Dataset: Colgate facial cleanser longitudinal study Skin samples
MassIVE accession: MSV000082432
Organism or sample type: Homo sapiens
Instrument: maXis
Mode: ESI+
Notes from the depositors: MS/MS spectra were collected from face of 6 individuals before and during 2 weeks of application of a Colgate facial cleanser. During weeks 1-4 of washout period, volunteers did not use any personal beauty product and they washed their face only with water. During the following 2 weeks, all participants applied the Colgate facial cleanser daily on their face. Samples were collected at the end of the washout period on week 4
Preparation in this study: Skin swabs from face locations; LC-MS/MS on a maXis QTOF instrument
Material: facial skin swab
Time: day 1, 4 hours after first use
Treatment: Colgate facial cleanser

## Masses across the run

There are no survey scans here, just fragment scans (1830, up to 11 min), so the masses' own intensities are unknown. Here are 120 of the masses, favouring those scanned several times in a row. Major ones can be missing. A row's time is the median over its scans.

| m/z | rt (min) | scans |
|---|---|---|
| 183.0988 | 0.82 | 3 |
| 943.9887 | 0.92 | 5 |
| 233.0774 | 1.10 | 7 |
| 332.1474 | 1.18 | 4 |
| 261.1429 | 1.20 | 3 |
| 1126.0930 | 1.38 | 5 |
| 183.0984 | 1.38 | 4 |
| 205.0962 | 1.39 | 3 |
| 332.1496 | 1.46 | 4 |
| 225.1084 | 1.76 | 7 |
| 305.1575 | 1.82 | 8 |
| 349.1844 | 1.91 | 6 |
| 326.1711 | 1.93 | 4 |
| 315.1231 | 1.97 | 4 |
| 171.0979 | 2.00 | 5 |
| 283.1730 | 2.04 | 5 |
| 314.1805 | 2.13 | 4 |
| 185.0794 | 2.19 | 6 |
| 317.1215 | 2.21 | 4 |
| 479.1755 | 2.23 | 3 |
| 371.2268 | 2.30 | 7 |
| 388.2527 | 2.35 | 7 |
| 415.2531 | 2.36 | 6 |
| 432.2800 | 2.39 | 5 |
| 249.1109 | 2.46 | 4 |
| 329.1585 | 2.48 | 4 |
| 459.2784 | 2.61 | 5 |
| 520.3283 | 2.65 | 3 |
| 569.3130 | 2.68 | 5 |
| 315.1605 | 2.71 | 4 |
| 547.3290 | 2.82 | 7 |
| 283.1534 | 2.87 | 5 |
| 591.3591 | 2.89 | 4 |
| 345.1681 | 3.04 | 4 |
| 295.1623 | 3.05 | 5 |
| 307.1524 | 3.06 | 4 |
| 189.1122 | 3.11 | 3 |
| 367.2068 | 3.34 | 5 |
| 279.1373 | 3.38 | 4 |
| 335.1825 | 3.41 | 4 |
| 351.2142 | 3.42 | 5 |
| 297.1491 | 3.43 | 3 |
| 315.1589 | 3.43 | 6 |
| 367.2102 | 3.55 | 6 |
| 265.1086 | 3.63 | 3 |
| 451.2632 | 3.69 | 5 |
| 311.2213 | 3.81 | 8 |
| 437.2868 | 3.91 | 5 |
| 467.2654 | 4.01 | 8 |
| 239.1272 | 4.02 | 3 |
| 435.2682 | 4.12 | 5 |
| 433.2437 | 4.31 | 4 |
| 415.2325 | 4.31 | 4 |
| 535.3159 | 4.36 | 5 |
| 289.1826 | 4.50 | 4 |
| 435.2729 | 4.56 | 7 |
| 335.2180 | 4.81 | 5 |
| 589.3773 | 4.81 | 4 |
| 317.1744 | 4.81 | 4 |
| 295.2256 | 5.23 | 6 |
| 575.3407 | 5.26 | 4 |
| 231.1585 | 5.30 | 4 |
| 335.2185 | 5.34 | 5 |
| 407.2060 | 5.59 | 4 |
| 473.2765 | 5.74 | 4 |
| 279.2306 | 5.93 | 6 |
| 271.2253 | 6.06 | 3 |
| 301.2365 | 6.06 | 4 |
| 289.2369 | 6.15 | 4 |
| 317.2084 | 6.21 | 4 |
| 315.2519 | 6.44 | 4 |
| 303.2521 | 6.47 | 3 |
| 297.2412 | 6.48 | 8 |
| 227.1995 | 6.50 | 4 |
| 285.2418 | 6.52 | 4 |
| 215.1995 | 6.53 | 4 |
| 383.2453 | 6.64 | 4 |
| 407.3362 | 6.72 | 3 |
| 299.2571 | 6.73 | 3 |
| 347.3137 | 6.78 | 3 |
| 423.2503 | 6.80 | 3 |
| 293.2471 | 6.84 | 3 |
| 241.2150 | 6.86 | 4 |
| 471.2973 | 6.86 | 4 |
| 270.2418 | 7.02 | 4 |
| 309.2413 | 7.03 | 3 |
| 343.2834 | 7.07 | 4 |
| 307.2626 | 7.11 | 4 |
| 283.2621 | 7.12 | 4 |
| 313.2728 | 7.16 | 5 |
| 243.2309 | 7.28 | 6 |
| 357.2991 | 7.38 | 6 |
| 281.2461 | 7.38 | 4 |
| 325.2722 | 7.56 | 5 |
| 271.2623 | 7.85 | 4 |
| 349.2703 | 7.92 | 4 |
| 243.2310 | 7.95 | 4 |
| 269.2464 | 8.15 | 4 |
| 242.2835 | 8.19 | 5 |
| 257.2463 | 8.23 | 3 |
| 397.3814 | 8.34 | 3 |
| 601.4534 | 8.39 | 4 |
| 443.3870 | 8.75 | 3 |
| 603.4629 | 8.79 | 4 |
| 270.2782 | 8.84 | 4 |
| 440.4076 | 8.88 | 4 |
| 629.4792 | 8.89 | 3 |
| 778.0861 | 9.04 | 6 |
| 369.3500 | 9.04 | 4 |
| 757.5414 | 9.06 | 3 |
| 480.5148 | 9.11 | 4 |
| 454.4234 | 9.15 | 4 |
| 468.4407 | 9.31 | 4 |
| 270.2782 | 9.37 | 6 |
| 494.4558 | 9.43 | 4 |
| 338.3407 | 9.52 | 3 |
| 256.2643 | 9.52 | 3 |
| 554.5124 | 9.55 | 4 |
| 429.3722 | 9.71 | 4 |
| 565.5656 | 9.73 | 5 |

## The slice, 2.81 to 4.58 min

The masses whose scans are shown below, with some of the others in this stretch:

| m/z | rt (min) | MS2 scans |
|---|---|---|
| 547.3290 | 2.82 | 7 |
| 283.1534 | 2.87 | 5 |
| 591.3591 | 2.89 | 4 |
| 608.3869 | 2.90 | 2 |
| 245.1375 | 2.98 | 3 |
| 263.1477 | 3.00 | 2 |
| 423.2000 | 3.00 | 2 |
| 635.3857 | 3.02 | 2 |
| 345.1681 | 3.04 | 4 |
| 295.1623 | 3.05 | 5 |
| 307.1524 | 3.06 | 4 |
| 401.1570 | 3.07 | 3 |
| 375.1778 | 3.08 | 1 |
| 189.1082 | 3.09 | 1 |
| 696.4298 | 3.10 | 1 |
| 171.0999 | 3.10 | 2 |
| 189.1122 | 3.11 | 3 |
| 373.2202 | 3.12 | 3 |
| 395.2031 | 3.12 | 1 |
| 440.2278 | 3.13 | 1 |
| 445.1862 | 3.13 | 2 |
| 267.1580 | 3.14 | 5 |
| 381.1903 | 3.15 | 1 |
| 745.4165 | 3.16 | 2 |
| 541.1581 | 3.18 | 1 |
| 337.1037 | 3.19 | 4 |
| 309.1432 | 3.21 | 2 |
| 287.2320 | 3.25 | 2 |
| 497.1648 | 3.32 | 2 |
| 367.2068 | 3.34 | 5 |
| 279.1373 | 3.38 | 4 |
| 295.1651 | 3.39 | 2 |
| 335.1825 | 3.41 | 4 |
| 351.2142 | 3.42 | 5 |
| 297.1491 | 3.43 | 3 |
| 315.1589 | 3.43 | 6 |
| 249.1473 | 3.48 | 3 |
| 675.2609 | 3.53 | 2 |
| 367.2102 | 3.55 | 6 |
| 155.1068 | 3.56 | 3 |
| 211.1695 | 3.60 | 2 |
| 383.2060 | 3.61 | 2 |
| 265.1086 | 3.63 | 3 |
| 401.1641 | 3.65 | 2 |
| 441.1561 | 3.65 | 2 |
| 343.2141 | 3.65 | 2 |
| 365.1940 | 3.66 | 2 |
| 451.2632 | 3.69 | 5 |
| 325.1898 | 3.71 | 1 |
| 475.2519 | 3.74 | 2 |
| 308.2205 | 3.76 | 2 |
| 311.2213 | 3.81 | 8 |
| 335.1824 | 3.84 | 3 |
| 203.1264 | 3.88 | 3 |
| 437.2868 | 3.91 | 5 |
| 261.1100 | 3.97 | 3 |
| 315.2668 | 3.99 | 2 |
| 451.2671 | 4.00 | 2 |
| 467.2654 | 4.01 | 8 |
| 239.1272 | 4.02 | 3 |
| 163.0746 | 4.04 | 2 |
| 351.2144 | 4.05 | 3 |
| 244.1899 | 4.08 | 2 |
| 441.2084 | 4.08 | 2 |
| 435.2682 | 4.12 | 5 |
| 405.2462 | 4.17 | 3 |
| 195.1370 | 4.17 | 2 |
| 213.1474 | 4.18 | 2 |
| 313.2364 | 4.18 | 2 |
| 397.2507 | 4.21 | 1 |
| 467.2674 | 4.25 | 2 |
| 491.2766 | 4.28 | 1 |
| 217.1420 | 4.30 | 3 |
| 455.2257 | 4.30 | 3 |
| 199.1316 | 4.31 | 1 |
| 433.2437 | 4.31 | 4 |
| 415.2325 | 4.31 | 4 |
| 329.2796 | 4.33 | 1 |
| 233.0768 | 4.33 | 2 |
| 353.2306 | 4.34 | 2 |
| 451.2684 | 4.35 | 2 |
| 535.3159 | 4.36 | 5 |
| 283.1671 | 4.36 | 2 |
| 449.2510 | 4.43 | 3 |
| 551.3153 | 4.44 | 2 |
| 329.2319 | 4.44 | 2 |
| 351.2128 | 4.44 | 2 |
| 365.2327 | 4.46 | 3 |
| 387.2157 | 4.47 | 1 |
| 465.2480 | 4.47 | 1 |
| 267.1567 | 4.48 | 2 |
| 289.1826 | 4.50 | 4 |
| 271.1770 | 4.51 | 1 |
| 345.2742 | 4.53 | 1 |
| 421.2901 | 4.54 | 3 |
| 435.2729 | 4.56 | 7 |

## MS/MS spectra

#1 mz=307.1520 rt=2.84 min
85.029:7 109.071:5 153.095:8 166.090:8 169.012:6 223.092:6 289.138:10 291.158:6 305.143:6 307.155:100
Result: Low-mass fragments fit 85.029 C4H5O2+.

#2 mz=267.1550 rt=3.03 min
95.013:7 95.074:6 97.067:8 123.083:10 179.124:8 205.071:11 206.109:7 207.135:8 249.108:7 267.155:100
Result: Tentative composition C13H24NaO4+. A better scan would help confirm this.

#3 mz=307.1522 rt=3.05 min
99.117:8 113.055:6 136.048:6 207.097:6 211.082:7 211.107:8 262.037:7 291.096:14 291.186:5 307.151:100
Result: Tentative composition C17H23O5+. A better scan would help confirm this.

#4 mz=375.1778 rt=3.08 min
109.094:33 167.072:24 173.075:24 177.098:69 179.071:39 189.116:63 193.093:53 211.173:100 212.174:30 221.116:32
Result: Tentative composition C21H27O6+. A better scan would help confirm this. Much of the strong signal is not assigned to this ion.

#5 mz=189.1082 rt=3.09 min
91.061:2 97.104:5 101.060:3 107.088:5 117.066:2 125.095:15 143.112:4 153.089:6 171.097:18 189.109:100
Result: Precursor loses H2O to 171.097.

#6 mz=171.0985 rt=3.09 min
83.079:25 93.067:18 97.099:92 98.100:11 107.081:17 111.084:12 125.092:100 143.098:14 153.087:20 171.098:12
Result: Precursor loses H2O to 153.087, CH2O2 to 125.092, C2H2O3 to 97.099.

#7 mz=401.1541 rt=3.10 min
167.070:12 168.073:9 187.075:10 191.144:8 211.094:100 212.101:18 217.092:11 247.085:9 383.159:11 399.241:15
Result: No annotation.

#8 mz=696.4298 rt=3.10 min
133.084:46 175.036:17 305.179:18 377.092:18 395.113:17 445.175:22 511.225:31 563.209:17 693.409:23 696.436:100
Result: Tentative composition C30H66NO16+. A better scan would help confirm this.

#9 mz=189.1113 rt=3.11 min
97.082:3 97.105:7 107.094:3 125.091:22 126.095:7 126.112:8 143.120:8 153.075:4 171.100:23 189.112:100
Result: C9H17O4+; most likely C9H16O4 as [M+H]+. No structure assigned.

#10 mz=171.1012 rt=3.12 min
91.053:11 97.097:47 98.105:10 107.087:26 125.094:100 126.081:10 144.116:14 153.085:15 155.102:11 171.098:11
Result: The ion is C9H15O3+. A better scan would help confirm this.

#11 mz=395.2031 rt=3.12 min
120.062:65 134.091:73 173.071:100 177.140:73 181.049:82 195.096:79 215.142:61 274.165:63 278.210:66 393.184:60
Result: The ion is C19H32NaO7+. This ion alone may not settle the call.

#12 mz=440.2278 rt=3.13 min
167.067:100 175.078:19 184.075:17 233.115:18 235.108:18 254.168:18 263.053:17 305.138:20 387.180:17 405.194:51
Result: C22H34NO8+; most likely C22H30O8 as [M+NH4]+. No structure assigned.

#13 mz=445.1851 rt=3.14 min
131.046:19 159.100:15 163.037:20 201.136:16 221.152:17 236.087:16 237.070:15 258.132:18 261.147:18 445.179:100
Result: Comes out with scan 12, and the two masses fit one molecule, C22H30O8, as [M+NH4]+ there and [M+Na]+ here. So this ion is probably C22H30NaO8+.
Assigned peaks: m/z 131.046 C7H8NaO+ | m/z 159.100 C8H15O3+ | m/z 163.037 C7H8NaO3+ | m/z 445.179 precursor

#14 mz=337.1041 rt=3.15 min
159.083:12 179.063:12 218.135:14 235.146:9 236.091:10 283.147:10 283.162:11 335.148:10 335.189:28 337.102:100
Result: Tentative composition C18H18NaO5+. This ion alone may not settle the call.

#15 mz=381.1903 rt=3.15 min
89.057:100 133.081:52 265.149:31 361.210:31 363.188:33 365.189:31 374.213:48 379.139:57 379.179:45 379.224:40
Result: No confident match or formula.

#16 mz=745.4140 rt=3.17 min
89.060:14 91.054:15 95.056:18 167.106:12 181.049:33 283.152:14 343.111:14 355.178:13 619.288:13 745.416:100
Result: Tentative composition C32H66NaO17+. This ion alone may not settle the call.

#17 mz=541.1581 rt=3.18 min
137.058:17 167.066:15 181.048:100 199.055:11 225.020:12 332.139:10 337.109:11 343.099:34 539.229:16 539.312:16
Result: C24H29O14+; most likely C24H28O14 as [M+H]+. No structure assigned. A better scan would help confirm this. (p = 0.74).
Possible structures for C24H28O14 [M+H]+ (probability): COc1cc(C(=O)OCC2OC(OC(=O)c3cc(OC)c(O)c(OC)c3)C(O)C(O)C2O)cc(OC)c1O (0.27) | COc1cc(C(=O)OCC2OC(Oc3c(OC)cc(C(=O)O)cc3OC)C(O)C(O)C2O)cc(OC)c1O (0.23) | none of these (0.50)
Assigned peaks: m/z 181.048 C9H9O4+ | m/z 343.099 C22H15O4+

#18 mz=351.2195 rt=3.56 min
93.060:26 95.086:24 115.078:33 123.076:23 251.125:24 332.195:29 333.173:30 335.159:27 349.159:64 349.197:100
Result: Low-mass fragments fit 95.086 C7H11+.

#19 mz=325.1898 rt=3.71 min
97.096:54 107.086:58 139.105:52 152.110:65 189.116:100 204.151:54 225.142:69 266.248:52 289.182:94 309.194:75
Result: Tentative composition C20H25N2O2+. Much of the strong signal is not assigned to this ion.

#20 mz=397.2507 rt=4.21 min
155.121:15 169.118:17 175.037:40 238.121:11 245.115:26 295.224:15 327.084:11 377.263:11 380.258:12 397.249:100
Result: No annotation.

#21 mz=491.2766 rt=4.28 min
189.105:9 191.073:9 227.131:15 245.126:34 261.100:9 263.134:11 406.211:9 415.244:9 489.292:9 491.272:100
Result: Unassigned.

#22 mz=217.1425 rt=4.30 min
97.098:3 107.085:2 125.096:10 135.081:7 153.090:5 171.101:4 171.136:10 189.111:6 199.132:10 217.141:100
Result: The ion is C11H21O4+. A better scan would help confirm this. (p = 0.96).
Assigned peaks: m/z 107.085 C8H11+ | m/z 125.096 C8H13O+ (C3H8O3 lost) | m/z 135.081 C9H11O+ | m/z 153.090 C9H13O2+ | m/z 171.101 C9H15O3+ (C2H6O lost) | m/z 189.111 C9H17O4+ (C2H4 lost) | m/z 199.132 C11H19O3+ (H2O lost) | m/z 217.141 precursor

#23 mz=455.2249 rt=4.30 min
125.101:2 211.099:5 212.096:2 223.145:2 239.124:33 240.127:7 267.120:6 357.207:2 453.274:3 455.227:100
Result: Tentative composition C21H36NaO9+.
Assigned peaks: m/z 239.124 C11H20NaO4+ | m/z 455.227 precursor

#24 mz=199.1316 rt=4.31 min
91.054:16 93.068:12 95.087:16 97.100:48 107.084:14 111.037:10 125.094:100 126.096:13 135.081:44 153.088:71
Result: The ion is C11H19O3+. A better scan would help confirm this. Much of the strong signal is not assigned to this ion.

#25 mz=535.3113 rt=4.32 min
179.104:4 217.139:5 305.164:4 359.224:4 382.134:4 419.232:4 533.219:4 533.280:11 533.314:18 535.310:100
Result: Tentative composition C24H48NaO11+. This ion alone may not settle the call.

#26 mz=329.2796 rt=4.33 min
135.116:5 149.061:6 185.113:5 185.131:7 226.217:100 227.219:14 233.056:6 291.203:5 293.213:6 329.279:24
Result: Tentative composition C18H37N2O3+. (p = 0.58).
Possible structures (probability): carboxymethyl-dimethyl-[3-(undecanoylamino)propyl]azanium, CCCCCCCCCCC(=O)NCCC[N+](C)(C)CC(=O)O as [M]+ (0.29) | CCCCCCCCCC(=O)NCCCC[N+](C)(C)CC(=O)[O-] as [M+H]+ (in silico) (0.03) | none of these (0.68)
Assigned peaks: m/z 135.116 C10H15+ | m/z 226.217 C14H28NO+ | m/z 329.279 precursor

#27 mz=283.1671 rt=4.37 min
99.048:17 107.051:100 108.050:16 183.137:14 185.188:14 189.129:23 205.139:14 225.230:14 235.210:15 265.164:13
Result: Tentative composition C19H23O2+. A better scan would help confirm this. Much of the strong signal is not assigned to this ion.

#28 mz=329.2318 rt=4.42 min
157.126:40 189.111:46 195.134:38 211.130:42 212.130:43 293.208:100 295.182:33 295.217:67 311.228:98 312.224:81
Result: Tentative composition C18H33O5+. Much of the strong signal is not assigned to this ion.

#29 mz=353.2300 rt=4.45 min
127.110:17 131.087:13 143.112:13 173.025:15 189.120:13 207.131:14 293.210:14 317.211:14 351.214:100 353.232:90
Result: Tentative composition C18H34NaO5+. The call may need more than this one scan.

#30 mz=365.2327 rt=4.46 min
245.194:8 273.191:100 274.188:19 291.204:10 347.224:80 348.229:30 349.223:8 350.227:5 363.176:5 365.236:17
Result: Tentative composition C21H33O5+. A better scan would help confirm this.

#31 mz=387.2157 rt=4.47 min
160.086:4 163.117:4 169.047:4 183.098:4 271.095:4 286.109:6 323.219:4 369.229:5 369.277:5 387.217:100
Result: Tentative composition C21H32NaO5+. This ion alone may not settle the call.

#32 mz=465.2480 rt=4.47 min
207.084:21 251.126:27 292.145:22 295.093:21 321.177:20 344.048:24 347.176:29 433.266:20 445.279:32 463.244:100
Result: No annotation.

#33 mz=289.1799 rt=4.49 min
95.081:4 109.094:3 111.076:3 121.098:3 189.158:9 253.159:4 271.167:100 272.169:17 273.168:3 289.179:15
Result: Tentative composition C15H29O3S+. A better scan would help confirm this.

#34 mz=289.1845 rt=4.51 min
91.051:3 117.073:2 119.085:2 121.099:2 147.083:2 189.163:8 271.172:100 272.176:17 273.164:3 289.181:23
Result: Tentative composition C15H29O3S+. A better scan would help confirm this. (p = 0.66).
Possible structures for C15H28O3S [M+H]+ (probability): CCCCCCCC1(O)CC2CCCC(C1)S2(=O)=O (0.13) | CCCCCCCCC1(O)CC2CCC(C1)S2(=O)=O (0.10) | CC(C)CSCC(O)C1CCOC2(CCOCC2)C1 (0.03) | none of these (0.74)
Assigned peaks: m/z 189.163 C14H21+ | m/z 271.172 C15H27O2S+ (H2O lost) | m/z 289.181 precursor

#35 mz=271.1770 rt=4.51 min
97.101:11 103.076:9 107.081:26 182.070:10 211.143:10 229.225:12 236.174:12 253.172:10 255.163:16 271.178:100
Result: Low-mass fragments fit 107.081 C3H11N2O2+, 97.101 C7H13+.

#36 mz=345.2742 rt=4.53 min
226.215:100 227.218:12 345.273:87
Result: [M+H]+ of C18H36N2O4; probably CCCCCCCCCCCC(=O)NCCN(CCO)CC(=O)O or a near isomer. (p = 0.70). Likely class: Carboxylic acids and derivatives.
Assigned peaks: m/z 226.215 C14H28NO+ | m/z 345.273 precursor

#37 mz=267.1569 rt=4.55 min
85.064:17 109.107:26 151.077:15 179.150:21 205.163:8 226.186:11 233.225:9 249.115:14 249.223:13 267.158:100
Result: Tentative composition C13H24NaO4+. A better scan would help confirm this.

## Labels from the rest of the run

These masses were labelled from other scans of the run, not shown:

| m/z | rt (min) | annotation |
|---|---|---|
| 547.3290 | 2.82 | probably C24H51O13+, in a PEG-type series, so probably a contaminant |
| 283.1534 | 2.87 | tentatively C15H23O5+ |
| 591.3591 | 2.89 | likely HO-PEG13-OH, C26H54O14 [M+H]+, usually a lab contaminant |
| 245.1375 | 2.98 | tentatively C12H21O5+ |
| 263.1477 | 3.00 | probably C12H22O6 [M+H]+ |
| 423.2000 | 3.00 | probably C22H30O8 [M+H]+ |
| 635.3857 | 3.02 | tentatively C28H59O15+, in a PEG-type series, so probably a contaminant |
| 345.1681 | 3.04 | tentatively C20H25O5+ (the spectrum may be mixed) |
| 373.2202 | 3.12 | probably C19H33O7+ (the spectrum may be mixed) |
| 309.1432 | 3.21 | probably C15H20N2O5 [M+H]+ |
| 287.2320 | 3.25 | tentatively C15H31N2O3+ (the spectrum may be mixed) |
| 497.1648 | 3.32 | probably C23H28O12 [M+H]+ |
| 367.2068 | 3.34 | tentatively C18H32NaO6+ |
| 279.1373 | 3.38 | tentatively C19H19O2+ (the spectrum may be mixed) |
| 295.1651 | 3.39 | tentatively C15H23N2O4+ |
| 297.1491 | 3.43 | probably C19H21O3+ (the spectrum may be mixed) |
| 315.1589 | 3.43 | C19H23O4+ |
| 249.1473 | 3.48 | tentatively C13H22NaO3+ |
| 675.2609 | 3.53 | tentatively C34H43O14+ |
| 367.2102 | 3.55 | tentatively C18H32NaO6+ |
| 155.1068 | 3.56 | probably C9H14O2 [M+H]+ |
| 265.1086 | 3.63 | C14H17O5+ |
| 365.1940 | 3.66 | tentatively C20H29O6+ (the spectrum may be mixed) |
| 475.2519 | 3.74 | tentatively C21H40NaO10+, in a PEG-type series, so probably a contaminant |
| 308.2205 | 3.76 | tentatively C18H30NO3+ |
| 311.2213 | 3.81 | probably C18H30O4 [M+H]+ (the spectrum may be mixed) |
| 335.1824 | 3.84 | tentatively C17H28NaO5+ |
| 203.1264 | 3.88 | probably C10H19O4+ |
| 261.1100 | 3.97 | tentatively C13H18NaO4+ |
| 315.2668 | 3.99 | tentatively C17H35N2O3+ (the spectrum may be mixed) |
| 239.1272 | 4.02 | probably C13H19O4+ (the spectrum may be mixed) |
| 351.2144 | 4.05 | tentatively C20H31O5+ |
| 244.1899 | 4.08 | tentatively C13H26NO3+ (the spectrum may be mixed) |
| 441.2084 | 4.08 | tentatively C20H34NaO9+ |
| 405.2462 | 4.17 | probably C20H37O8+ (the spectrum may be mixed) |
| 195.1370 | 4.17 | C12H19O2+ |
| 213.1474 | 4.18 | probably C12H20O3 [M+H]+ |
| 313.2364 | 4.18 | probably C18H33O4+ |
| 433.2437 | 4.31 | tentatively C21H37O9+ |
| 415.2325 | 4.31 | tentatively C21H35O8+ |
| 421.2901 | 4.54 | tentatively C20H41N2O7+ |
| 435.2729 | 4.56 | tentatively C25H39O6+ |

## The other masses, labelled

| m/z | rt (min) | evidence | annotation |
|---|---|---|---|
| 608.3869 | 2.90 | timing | probably [M+NH4]+ of the molecule that gives 591.3591 (likely HO-PEG13-OH), usually a lab contaminant |
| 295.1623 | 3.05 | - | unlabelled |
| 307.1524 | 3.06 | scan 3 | tentatively C17H23O5+ |
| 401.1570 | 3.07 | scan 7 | unlabelled |
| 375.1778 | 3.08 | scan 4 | tentatively C21H27O6+ (the spectrum may be mixed) |
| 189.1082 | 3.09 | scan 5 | unlabelled |
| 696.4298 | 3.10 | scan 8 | tentatively C30H66NO16+ |
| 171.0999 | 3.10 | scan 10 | probably C9H15O3+ |
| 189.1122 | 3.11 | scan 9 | probably C9H16O4 [M+H]+ |
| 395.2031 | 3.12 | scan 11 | probably C19H32NaO7+ |
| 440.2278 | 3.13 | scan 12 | probably C22H30O8 [M+NH4]+ |
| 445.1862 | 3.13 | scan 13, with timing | probably [M+Na]+ of the molecule that gives 440.2278 (C22H30O8) |
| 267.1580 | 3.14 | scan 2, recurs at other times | tentatively C13H24NaO4+ (perhaps background, or a peak's tail) |
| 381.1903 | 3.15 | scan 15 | unlabelled |
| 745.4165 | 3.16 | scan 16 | tentatively C32H66NaO17+ |
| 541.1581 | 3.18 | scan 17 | probably C24H28O14 [M+H]+ |
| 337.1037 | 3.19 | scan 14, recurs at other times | tentatively C18H18NaO5+ (perhaps background, or a peak's tail) |
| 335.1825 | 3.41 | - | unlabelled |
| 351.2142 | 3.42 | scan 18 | unlabelled |
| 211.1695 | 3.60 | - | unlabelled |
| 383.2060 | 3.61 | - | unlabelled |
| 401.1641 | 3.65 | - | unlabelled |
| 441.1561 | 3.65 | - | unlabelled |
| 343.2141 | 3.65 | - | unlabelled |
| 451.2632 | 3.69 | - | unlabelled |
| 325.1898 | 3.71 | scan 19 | tentatively C20H25N2O2+ (the spectrum may be mixed) |
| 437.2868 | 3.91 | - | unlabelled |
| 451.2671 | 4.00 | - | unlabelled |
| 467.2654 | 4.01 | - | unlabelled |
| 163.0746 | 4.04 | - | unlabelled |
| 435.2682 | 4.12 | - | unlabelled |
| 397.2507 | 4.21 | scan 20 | unlabelled |
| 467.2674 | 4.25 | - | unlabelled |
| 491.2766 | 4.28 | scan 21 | unlabelled |
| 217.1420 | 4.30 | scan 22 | probably C11H21O4+ |
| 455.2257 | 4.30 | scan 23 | tentatively C21H36NaO9+ |
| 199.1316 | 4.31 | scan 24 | probably C11H19O3+ (the spectrum may be mixed) |
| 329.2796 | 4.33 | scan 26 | tentatively C18H37N2O3+ |
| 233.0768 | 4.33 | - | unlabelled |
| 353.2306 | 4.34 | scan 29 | tentatively C18H34NaO5+ |
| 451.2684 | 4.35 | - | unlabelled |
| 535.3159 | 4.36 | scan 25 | tentatively C24H48NaO11+ |
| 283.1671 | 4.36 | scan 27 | tentatively C19H23O2+ (the spectrum may be mixed) |
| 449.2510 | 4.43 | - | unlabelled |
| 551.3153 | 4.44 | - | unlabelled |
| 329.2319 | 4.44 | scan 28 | tentatively C18H33O5+ (the spectrum may be mixed) |
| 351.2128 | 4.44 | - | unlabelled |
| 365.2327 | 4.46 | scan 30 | tentatively C21H33O5+ |
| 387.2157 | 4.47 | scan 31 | tentatively C21H32NaO5+ |
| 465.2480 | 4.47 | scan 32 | unlabelled |
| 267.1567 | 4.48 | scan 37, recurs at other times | tentatively C13H24NaO4+ (perhaps background, or a peak's tail) |
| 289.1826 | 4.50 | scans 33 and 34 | tentatively C15H29O3S+ |
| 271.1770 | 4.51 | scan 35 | unlabelled |
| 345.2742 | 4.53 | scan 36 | likely CCCCCCCCCCCC(=O)NCCN(CCO)CC(=O)O or an isomer, C18H36N2O4 [M+H]+, usually a lab contaminant |

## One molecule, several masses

- At 2.89 min, 2 masses probably come from one molecule, likely HO-PEG13-OH (C26H54O14), usually a lab contaminant: 591.3591 [M+H]+ and 608.3869 [M+NH4]+.
- At 3.13 min, 2 masses probably come from one molecule, C22H30O8: 440.2278 [M+NH4]+ and 445.1862 [M+Na]+.